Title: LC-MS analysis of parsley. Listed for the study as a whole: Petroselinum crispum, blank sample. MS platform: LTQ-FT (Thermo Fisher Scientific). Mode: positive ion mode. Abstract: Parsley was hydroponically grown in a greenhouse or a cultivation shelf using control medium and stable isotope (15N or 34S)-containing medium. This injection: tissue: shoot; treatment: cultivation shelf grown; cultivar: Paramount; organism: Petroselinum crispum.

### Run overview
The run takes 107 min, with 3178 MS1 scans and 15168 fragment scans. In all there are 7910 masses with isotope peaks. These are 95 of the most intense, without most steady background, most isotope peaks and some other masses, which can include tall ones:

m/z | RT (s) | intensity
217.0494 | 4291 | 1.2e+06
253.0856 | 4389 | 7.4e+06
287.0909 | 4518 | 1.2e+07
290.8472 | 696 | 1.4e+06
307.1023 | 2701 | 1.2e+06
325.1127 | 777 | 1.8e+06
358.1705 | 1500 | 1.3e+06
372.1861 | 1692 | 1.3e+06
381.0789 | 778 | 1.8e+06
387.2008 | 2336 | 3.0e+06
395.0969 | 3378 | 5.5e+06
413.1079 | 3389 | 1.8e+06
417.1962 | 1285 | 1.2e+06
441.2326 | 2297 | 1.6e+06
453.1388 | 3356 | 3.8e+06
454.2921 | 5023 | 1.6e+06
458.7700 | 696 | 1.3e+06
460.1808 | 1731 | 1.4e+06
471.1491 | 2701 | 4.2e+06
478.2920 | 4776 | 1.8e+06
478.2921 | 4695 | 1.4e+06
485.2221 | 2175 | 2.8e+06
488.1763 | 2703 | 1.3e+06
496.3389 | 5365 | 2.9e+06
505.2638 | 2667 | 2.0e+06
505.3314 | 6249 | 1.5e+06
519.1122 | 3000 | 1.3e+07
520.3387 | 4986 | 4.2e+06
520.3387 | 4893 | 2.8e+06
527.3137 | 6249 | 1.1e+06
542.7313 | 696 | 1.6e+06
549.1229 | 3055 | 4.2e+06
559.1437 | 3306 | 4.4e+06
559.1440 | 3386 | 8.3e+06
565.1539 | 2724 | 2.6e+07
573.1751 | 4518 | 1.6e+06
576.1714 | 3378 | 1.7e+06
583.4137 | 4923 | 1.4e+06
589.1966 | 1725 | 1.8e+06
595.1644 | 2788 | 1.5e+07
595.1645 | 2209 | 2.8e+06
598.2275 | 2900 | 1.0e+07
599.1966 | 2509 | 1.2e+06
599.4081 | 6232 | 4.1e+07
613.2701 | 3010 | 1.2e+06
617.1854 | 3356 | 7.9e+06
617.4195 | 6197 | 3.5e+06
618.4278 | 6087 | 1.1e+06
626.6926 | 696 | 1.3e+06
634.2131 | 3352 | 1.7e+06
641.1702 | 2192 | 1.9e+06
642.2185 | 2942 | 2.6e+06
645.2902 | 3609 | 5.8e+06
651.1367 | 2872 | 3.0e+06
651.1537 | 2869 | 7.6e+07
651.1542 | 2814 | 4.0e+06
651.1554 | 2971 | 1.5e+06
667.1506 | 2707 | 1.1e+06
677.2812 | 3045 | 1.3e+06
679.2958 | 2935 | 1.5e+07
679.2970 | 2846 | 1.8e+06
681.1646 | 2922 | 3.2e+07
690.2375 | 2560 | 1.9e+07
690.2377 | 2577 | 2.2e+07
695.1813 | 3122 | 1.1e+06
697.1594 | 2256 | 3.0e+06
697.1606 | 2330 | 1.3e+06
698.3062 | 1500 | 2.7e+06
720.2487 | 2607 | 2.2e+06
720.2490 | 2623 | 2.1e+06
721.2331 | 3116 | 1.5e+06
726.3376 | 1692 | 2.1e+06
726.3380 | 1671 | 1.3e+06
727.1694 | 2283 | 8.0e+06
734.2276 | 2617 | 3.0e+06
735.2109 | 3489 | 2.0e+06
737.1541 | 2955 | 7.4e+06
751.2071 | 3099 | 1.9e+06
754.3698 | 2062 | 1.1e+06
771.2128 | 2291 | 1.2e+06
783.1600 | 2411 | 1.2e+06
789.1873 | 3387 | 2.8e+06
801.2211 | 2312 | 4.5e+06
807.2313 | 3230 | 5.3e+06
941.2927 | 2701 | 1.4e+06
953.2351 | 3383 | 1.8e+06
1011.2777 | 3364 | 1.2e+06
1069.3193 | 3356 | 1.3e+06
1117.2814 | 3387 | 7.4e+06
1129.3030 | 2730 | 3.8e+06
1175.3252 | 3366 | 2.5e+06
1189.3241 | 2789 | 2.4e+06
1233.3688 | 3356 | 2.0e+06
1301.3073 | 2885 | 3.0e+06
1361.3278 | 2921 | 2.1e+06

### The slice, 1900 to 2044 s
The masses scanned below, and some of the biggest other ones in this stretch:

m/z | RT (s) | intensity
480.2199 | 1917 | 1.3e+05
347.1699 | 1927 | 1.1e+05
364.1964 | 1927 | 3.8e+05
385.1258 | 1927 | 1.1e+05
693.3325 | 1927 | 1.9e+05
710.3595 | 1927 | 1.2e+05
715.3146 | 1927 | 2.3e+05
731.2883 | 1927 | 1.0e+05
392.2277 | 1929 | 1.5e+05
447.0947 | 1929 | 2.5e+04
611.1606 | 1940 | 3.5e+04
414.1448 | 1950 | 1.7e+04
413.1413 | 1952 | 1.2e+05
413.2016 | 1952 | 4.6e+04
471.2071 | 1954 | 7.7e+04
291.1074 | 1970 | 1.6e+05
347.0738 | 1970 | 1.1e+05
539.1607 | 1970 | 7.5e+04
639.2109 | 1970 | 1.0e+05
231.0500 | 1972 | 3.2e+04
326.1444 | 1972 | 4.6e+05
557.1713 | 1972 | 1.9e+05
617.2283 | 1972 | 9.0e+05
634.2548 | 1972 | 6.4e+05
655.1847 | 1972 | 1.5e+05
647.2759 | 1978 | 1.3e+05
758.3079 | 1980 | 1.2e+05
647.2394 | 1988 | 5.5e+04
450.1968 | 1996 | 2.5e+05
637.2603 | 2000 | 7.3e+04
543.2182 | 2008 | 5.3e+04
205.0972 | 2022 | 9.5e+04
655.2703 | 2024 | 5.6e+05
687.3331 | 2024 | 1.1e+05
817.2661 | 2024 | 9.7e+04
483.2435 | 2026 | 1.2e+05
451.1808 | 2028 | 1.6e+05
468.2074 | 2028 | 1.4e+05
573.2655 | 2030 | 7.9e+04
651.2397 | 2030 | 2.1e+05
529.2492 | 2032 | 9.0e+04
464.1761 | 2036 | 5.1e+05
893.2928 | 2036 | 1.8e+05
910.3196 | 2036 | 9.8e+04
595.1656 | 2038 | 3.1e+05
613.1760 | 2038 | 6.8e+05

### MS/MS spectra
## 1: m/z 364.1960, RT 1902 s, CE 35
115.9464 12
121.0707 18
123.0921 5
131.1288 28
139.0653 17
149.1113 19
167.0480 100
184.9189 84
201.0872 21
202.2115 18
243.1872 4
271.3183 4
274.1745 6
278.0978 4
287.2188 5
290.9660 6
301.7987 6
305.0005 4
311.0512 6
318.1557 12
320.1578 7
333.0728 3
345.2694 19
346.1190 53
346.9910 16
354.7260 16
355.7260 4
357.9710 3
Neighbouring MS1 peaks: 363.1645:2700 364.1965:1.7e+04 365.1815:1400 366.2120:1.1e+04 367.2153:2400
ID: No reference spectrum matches. No confident formula. By mass alone: 131.1288 C5H15N4+, 123.0921 C7H11N2+.

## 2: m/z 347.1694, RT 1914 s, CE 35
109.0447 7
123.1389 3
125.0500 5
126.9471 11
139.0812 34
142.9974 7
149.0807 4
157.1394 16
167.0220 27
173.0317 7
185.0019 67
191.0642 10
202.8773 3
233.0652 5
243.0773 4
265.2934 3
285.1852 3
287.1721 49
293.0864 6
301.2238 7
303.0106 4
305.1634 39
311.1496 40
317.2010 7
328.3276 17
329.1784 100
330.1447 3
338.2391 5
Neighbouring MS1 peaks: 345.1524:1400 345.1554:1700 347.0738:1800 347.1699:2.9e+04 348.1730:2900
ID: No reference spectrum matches. No confident formula. Precursor loses 2 H2O to 311.1496. By mass alone: 142.9974 C5H3O5+.

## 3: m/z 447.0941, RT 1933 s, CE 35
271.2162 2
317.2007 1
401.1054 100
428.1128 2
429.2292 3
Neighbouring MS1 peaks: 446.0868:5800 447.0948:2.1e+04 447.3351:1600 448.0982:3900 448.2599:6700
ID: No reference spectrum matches. Formula candidates: C12H24N4O10PS+, score 0.08.

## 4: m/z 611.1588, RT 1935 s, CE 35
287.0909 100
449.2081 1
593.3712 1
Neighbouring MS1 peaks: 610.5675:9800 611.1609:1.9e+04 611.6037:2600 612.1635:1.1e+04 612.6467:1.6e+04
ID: Ion formula C27H31O16+; adduct and structure open. This scan alone may not settle the call.
Assigned peaks:
m/z 287.0909 C16H15O5+
Possible structures for C27H30O16 [M+H]+ (probability):
Cyanidin-3-O-sophoroside, [O-]c1cc(-c2[o+]c3cc(O)cc(O)c3cc2OC2OC(CO)C(O)C(O)C2OC2OC(CO)C(O)C(O)C2O)ccc1O 6%
Luteolin-7,3'-di-O-glucoside, O=c1cc(-c2ccc(O)c(OC3OC(CO)C(O)C(O)C3O)c2)oc2cc(OC3OC(CO)C(O)C(O)C3O)cc(O)c12 4%
something else 90%

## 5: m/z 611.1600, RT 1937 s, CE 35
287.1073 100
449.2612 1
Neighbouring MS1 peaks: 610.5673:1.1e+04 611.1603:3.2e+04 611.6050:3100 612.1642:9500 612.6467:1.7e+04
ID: Ion formula probably C27H31O16+.
Assigned peaks:
m/z 287.1073 C20H15O2+
Possible structures for C27H30O16 [M+H]+ (probability):
RUTIN, CC1OC(OCC2OC(Oc3c(-c4ccc(O)c(O)c4)oc4cc(O)cc(O)c4c3=O)C(O)C(O)C2O)C(O)C(O)C1O 26%
something else 74%

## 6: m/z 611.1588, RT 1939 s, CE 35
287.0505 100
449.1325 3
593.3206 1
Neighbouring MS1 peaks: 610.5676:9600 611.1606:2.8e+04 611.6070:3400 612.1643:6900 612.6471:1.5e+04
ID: Ion formula probably C27H31O16+. This scan alone may not settle the call.

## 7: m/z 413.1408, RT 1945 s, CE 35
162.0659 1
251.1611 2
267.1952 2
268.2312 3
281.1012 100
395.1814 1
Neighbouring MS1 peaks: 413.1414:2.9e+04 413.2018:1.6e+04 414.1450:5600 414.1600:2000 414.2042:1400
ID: [M+H]+ of C15H20N6O8, probably N6-Threonylcarbamoyladenosine, CC(O)C(NC(=O)Nc1ncnc2c1ncn2C1OC(CO)C(O)C1O)C(=O)O.
Possible structures for C15H20N6O8 [M+H]+ (probability):
N6-Threonylcarbamoyladenosine, CC(O)C(NC(=O)Nc1ncnc2c1ncn2C1OC(CO)C(O)C1O)C(=O)O 76%
something else 24%

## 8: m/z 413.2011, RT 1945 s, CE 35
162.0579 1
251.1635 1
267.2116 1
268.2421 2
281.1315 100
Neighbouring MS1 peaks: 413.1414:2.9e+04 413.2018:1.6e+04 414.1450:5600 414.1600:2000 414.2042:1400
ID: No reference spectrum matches. Formula candidates: C22H29N4O2S+, score 0.09. The spectrum may be mixed.

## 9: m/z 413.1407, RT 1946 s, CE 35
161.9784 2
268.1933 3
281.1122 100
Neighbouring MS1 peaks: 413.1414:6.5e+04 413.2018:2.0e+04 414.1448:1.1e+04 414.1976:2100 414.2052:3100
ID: [M+H]+ of C15H20N6O8, probably N6-Threonylcarbamoyladenosine, CC(O)C(NC(=O)Nc1ncnc2c1ncn2C1OC(CO)C(O)C1O)C(=O)O. This scan alone may not settle the call.
Possible structures for C15H20N6O8 [M+H]+ (probability):
N6-Threonylcarbamoyladenosine, CC(O)C(NC(=O)Nc1ncnc2c1ncn2C1OC(CO)C(O)C1O)C(=O)O 71%
something else 29%

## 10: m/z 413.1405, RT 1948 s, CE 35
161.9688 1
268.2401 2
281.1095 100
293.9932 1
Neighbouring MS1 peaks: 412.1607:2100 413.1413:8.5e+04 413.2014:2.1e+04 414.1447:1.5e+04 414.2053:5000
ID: [M+H]+ of C15H20N6O8; best candidate, uncertain: N6-Threonylcarbamoyladenosine, CC(O)C(NC(=O)Nc1ncnc2c1ncn2C1OC(CO)C(O)C1O)C(=O)O. This scan alone may not settle the call.
Assigned peaks:
m/z 281.1095 C8H17N4O7+ loss of C7H4N2O
Possible structures for C15H20N6O8 [M+H]+ (probability):
N6-Threonylcarbamoyladenosine, CC(O)C(NC(=O)Nc1ncnc2c1ncn2C1OC(CO)C(O)C1O)C(=O)O 61%
something else 39%

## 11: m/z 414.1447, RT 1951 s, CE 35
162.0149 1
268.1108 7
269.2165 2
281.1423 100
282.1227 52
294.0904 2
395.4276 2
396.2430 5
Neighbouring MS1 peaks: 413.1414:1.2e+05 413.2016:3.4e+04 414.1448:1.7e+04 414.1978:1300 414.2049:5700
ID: Ion formula probably C15H21N6O8+. The selected precursor is its M+1 isotope peak.

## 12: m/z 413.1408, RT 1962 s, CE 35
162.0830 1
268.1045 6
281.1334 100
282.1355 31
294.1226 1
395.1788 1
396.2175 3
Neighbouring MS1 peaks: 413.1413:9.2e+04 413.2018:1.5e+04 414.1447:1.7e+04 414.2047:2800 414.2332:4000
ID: Ion formula probably C15H21N6O8+. This scan alone may not settle the call.

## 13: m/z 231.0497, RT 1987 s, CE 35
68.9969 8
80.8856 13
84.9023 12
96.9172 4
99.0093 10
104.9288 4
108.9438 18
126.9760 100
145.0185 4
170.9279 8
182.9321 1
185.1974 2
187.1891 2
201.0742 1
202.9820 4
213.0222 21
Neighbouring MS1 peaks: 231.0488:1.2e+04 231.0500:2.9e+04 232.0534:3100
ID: Likely inorganic or metal-containing ion.

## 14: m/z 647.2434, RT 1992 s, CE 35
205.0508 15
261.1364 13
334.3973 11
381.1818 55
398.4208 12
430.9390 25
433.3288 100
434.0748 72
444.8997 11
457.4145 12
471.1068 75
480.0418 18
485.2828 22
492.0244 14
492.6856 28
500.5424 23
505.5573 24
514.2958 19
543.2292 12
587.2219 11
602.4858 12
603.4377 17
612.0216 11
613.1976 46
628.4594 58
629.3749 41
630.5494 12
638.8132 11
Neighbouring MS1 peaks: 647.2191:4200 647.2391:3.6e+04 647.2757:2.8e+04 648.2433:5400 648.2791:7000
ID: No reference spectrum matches. Formula candidates: C23H45N4O13P2+, score 0.25. The spectrum may be mixed.

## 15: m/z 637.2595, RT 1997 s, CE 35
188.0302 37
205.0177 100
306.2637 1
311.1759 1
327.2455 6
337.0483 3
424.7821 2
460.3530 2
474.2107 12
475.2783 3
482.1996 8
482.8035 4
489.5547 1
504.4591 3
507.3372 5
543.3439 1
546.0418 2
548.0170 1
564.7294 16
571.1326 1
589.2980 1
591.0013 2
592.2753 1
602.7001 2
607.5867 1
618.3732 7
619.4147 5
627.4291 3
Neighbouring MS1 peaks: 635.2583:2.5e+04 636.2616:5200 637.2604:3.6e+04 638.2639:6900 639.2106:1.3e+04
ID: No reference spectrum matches. Formula candidates: C22H45N4O15S+, score 0.40.

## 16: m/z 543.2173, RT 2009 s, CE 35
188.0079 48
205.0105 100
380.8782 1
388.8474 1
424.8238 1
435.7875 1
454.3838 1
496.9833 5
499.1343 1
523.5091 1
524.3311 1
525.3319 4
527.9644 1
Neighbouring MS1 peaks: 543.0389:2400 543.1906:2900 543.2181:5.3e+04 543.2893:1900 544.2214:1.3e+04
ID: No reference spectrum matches. Formula candidates: C27H36NaO10+, score 0.22.

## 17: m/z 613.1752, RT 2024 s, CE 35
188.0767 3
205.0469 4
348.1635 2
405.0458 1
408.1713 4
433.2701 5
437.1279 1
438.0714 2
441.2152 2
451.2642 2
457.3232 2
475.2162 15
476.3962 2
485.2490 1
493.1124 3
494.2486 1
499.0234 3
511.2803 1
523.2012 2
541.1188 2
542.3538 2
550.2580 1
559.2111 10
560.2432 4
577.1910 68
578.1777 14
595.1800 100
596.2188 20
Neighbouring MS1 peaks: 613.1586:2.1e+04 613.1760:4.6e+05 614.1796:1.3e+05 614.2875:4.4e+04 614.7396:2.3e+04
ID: Ion formula probably C27H33O16+. Another ion of the same compound would help confirm this. Some main peaks are unassigned, so the spectrum may be mixed.

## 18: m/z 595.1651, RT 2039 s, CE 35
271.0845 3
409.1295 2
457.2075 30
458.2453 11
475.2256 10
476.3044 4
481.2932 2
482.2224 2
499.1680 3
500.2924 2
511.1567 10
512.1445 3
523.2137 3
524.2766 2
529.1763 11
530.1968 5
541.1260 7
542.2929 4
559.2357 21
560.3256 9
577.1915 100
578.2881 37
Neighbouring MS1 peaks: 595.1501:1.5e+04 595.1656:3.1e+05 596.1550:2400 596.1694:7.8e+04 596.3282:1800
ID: Ion formula probably C27H31O15+. This scan alone may not settle the call. Some main peaks are unassigned, so the spectrum may be mixed.

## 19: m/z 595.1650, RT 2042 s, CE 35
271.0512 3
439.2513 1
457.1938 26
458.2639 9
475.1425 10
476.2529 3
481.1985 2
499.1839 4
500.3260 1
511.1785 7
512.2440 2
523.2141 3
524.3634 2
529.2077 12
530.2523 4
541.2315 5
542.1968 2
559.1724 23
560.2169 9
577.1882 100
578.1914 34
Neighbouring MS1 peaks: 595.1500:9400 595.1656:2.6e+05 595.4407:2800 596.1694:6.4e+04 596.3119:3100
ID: Ion formula probably C27H31O15+. This scan alone may not settle the call. Some main peaks are unassigned, so the spectrum may be mixed.

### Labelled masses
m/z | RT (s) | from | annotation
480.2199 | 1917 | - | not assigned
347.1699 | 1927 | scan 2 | not assigned
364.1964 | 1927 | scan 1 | not assigned
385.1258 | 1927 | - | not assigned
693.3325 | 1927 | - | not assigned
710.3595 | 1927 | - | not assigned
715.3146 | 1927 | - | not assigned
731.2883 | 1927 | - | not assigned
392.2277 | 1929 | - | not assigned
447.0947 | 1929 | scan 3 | not assigned
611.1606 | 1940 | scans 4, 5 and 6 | probably C27H31O16+
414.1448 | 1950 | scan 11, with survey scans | probably an isotope peak of 413.1413
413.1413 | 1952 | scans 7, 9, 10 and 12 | likely N6-Threonylcarbamoyladenosine, C15H20N6O8 [M+H]+
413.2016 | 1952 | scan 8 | not assigned
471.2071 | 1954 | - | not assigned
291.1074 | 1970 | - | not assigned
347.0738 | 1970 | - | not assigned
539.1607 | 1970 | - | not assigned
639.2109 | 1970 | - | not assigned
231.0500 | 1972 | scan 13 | probably an inorganic or metal-containing ion
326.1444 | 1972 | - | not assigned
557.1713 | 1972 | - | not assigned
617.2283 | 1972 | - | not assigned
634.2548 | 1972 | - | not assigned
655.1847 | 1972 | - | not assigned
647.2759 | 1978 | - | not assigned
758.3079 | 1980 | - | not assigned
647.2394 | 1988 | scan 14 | not assigned
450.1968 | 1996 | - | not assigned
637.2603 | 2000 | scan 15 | not assigned
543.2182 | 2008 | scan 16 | not assigned
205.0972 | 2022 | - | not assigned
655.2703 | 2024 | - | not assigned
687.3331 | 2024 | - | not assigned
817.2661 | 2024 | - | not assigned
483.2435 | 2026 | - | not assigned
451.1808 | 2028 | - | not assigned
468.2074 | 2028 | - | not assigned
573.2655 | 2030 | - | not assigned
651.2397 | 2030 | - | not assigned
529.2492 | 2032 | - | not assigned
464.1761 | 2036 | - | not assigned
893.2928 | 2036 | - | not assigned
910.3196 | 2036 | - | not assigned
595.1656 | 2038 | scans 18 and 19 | tentatively C27H31O15+ (the spectrum may be mixed)
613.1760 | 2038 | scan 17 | tentatively C27H33O16+ (the spectrum may be mixed)